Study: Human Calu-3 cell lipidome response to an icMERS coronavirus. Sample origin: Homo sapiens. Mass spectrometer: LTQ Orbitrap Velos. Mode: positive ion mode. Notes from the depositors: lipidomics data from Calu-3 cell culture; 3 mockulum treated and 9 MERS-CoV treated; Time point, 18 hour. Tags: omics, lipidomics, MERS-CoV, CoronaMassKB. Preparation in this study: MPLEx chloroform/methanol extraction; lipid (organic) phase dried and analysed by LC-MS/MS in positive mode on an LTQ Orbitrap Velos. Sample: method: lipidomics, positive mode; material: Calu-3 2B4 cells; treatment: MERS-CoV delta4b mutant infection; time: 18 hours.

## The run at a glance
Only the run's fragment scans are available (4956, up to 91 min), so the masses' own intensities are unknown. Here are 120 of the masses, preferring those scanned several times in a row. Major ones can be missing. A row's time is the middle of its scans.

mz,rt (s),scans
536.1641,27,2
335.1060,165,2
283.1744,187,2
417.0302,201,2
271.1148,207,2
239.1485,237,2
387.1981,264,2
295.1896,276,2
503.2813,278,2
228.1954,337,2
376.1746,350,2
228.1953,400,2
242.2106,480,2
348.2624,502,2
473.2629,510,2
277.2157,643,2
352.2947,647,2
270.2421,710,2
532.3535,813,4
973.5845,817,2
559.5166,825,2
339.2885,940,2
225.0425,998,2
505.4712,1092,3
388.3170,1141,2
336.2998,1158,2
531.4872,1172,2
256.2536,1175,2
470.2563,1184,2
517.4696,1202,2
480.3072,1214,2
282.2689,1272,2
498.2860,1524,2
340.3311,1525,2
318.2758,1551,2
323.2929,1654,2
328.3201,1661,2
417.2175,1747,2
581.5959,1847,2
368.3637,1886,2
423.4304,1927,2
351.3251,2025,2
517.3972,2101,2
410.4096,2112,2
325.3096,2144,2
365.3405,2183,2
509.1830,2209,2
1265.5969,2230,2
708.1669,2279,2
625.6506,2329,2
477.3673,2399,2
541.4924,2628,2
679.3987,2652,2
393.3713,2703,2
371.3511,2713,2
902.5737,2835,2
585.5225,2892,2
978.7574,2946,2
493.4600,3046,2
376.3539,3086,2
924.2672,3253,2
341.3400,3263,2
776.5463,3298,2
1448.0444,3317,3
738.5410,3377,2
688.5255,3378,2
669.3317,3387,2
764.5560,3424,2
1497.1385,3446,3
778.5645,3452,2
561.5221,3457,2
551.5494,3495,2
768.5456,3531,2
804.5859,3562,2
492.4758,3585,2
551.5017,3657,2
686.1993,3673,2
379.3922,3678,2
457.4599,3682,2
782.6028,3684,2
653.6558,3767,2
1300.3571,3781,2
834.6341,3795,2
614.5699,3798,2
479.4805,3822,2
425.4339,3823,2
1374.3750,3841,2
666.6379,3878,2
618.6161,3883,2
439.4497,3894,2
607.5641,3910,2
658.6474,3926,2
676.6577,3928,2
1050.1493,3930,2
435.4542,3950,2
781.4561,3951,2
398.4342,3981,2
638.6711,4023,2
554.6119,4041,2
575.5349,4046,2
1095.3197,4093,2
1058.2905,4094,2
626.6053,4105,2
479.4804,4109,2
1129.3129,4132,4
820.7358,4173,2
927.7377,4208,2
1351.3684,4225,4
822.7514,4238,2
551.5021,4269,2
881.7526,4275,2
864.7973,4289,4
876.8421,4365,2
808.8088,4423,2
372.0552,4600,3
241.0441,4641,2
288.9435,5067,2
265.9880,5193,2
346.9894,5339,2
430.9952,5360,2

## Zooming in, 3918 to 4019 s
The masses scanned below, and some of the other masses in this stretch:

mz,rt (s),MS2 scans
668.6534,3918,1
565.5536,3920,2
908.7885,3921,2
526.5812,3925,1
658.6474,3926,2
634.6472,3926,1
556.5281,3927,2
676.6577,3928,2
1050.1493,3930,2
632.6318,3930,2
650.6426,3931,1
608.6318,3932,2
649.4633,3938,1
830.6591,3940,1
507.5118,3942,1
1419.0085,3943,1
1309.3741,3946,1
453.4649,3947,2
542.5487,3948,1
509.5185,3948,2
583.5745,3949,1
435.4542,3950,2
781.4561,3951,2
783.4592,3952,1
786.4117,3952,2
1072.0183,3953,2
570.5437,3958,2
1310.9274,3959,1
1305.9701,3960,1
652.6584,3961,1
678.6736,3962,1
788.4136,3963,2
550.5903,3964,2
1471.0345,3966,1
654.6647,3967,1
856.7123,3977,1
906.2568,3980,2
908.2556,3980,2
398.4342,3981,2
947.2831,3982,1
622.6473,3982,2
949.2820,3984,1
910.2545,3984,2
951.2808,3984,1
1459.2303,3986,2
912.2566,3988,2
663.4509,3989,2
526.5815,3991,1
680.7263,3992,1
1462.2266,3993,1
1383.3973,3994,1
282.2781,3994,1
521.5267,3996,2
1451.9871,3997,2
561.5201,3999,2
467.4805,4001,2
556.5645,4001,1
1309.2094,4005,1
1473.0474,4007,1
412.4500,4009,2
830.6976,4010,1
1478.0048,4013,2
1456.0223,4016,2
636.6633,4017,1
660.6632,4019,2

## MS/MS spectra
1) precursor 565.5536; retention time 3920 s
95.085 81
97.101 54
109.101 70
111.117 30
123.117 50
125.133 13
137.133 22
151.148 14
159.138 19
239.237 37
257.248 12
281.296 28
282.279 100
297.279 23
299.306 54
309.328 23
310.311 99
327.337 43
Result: Best ion formula, uncertain: C37H73O3+. Another ion of the same compound would help confirm this.

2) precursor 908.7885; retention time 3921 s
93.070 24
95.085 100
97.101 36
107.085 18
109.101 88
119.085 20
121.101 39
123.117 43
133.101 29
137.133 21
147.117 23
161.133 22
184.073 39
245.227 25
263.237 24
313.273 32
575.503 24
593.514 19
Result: By mass alone: 123.117 C9H15+, 121.101 C9H13+, 109.101 C8H13+, 97.101 C7H13+, 95.085 C7H11+.

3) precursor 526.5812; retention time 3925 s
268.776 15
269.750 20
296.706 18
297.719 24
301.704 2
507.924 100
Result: Reads as inorganic or metal-containing ion.

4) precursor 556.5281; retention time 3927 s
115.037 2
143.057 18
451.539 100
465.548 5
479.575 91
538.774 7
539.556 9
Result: Best ion formula, uncertain: C34H70NO4+. Some main peaks are unassigned, so the spectrum may be mixed.

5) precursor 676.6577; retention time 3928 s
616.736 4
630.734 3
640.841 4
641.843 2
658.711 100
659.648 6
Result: The ion is C44H86NO3+. This scan alone may not settle the call.

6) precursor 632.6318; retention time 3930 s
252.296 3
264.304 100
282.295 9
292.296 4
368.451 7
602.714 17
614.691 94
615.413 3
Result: The ion is C42H82NO2+. This scan alone may not settle the call. Some main peaks are unassigned, so the spectrum may be mixed.

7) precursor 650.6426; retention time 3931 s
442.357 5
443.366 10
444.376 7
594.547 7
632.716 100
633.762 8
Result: The ion is C42H84NO3+. This scan alone may not settle the call.

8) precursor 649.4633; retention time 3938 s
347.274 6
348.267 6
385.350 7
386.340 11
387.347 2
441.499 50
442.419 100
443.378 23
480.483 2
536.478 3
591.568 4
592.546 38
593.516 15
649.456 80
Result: Best ion formula, uncertain: C42H64O3P+. The selected precursor is its M+2 isotope peak.

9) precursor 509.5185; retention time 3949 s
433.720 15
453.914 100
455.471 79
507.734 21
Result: Reads as inorganic or metal-containing ion.

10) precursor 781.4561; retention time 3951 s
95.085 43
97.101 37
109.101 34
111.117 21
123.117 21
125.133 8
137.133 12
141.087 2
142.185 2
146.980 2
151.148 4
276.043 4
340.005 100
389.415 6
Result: By mass alone: 123.117 C9H15+, 111.117 C8H15+, 109.101 C8H13+, 97.101 C7H13+, 95.085 C7H11+.

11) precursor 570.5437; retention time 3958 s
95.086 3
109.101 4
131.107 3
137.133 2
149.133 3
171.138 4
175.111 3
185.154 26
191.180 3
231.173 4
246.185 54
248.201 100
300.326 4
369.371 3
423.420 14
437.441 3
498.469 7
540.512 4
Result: Best ion formula, uncertain: C35H72NO4+.

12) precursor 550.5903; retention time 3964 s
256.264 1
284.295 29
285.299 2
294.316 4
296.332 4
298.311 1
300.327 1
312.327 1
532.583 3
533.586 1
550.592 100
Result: Best ion formula, uncertain: C37H76NO+. This scan alone may not settle the call.

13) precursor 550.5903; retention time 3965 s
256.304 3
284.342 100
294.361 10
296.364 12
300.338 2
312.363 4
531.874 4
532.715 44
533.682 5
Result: The ion is C37H76NO+. This scan alone may not settle the call.

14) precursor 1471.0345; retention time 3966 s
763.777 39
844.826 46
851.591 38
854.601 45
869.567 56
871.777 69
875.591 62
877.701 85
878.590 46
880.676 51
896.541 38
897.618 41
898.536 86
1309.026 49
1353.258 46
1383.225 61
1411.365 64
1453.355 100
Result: Best ion formula, uncertain: C81H150NO17P2+. This scan alone may not settle the call. Some main peaks are unassigned, so the spectrum may be mixed.

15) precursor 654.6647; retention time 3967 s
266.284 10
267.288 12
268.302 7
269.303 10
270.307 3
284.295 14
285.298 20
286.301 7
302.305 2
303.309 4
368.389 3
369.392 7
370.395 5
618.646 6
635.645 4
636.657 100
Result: The ion is C42H86NO3+. The selected precursor is its M+2 isotope peak.

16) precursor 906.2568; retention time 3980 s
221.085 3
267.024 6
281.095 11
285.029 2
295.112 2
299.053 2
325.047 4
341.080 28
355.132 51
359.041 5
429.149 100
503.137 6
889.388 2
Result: Reads as siloxane background ion. This scan alone may not settle the call.

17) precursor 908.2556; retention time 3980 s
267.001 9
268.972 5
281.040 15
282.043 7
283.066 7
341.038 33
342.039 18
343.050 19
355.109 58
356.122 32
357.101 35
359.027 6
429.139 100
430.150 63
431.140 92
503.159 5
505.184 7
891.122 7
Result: Reads as siloxane background ion. This scan alone may not settle the call.

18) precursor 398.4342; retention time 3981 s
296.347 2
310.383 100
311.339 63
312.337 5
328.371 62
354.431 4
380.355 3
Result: The ion is C26H56NO+. This scan alone may not settle the call. Some main peaks are unassigned, so the spectrum may be mixed.

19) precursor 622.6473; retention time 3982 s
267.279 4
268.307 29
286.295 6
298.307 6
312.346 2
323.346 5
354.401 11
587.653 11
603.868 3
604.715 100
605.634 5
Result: The ion is C41H84NO2+. This scan alone may not settle the call. Some main peaks are unassigned, so the spectrum may be mixed.

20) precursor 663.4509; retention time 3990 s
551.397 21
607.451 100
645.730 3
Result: The ion is C42H64O4P+. This scan alone may not settle the call. Some main peaks are unassigned, so the spectrum may be mixed.

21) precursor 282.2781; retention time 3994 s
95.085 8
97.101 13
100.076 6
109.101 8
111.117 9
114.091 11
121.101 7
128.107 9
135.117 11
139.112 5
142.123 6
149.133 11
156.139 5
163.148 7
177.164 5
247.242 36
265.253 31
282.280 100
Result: Tentatively the lipid FA 18:1 amide (C18H35NO, [M+H]+).

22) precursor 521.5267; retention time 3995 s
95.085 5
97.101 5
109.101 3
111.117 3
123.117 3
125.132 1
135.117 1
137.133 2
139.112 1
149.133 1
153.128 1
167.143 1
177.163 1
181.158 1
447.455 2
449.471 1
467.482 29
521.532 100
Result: Candidate ion formulas, none certain: C35H69O2+ 0.83. By mass alone: 123.117 C9H15+, 111.117 C8H15+, 109.101 C8H13+, 97.101 C7H13+, 95.085 C7H11+.

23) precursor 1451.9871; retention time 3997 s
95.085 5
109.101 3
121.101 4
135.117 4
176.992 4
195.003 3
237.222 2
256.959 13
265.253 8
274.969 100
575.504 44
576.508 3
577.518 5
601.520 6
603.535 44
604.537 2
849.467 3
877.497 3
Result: C79H146NaO17P2+; most likely C79H146O17P2 as [M+Na]+. No structure assigned. Likely class: Glycerophospholipids.

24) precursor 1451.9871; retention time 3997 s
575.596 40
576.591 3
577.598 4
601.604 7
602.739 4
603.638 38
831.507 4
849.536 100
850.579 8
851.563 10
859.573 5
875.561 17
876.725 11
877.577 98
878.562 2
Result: Best ion formula, uncertain: C79H146NaO17P2+. This scan alone may not settle the call. Some main peaks are unassigned, so the spectrum may be mixed.

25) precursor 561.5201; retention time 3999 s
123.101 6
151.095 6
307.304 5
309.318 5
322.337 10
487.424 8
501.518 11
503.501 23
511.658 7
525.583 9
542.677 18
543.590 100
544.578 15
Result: Reads as inorganic or metal-containing ion.

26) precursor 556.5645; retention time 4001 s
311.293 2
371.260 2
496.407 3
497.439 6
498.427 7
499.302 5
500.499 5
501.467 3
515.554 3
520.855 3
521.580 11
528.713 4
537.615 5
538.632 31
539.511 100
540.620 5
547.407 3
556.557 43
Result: Best ion formula, uncertain: C35H74NO3+. This scan alone may not settle the call. Some main peaks are unassigned, so the spectrum may be mixed.

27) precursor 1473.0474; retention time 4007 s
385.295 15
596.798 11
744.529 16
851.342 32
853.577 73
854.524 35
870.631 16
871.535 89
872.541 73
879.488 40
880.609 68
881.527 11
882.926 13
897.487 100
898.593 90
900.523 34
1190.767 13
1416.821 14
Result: Best ion formula, uncertain: C81H152NO17P2+. Some main peaks are unassigned, so the spectrum may be mixed.

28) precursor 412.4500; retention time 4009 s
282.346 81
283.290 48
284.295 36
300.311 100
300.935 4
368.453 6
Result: Best ion formula, uncertain: C27H58NO+. This scan alone may not settle the call. Some main peaks are unassigned, so the spectrum may be mixed.

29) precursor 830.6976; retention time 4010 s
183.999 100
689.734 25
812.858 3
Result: Best ion formula, uncertain: C48H97NO7P+. This scan alone may not settle the call.

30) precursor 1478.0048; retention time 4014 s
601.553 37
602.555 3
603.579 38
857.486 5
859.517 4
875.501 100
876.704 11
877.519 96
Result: Best ion formula, uncertain: C81H148NaO17P2+. This scan alone may not settle the call. Some main peaks are unassigned, so the spectrum may be mixed.

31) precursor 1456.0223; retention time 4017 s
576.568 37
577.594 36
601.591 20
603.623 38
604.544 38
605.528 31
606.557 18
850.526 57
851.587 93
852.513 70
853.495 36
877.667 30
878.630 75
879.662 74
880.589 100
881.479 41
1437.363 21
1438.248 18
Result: Best ion formula, uncertain: C81H149O17P2+. Another ion of the same compound would help confirm this. Some main peaks are unassigned, so the spectrum may be mixed.

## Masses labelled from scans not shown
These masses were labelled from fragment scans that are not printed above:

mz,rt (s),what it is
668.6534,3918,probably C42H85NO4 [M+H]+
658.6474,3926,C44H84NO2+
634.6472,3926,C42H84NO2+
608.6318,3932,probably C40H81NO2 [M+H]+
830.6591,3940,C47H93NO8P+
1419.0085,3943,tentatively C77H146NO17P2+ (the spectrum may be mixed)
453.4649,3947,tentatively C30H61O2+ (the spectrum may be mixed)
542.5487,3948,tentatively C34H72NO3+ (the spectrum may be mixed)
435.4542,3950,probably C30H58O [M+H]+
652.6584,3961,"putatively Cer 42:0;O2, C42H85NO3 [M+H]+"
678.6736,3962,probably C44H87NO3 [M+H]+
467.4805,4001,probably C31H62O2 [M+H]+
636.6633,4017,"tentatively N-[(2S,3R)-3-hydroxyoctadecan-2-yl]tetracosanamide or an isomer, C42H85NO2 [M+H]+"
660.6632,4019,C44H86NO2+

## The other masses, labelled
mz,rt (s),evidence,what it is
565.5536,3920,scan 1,tentatively C37H73O3+
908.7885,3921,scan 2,unlabelled
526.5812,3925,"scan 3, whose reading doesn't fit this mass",unlabelled
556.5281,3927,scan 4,tentatively C34H70NO4+ (the spectrum may be mixed)
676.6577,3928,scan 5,probably C44H86NO3+
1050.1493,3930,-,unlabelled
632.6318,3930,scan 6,probably C42H82NO2+ (the spectrum may be mixed)
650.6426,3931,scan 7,probably C42H84NO3+
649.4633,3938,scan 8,perhaps an isotope peak of C42H64O3P+
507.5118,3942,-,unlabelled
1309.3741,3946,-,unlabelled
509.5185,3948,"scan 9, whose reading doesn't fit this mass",unlabelled
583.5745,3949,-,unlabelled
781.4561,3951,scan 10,unlabelled
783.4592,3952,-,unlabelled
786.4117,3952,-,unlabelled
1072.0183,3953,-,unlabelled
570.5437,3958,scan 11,tentatively C35H72NO4+
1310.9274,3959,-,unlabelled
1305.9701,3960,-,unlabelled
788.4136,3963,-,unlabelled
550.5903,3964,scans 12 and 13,tentatively C37H76NO+
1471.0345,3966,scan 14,tentatively C81H150NO17P2+ (the spectrum may be mixed)
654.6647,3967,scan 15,perhaps an isotope peak of C42H86NO3+
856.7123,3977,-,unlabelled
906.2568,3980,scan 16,probably a siloxane background ion
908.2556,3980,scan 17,probably a siloxane background ion
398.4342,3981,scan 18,probably C26H56NO+ (the spectrum may be mixed)
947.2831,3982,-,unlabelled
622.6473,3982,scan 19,probably C41H84NO2+ (the spectrum may be mixed)
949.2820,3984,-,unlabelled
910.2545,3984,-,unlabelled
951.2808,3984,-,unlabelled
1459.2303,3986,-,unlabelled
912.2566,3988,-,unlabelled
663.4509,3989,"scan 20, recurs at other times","probably C42H64O4P+ (the spectrum may be mixed) (perhaps background, or a peak's tail)"
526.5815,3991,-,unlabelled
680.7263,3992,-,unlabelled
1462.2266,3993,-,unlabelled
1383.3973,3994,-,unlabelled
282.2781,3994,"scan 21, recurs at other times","tentatively FA 18:1 amide, C18H35NO [M+H]+, usually a lab contaminant (perhaps background, or a peak's tail)"
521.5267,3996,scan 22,unlabelled
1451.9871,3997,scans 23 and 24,probably C79H146O17P2 [M+Na]+
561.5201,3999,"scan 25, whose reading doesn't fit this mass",unlabelled
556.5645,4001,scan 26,tentatively C35H74NO3+ (the spectrum may be mixed)
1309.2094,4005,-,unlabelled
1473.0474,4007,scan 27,tentatively C81H152NO17P2+ (the spectrum may be mixed)
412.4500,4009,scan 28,tentatively C27H58NO+ (the spectrum may be mixed)
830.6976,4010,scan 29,tentatively C48H97NO7P+
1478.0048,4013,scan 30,tentatively C81H148NaO17P2+ (the spectrum may be mixed)
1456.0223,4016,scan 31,tentatively C81H149O17P2+ (the spectrum may be mixed)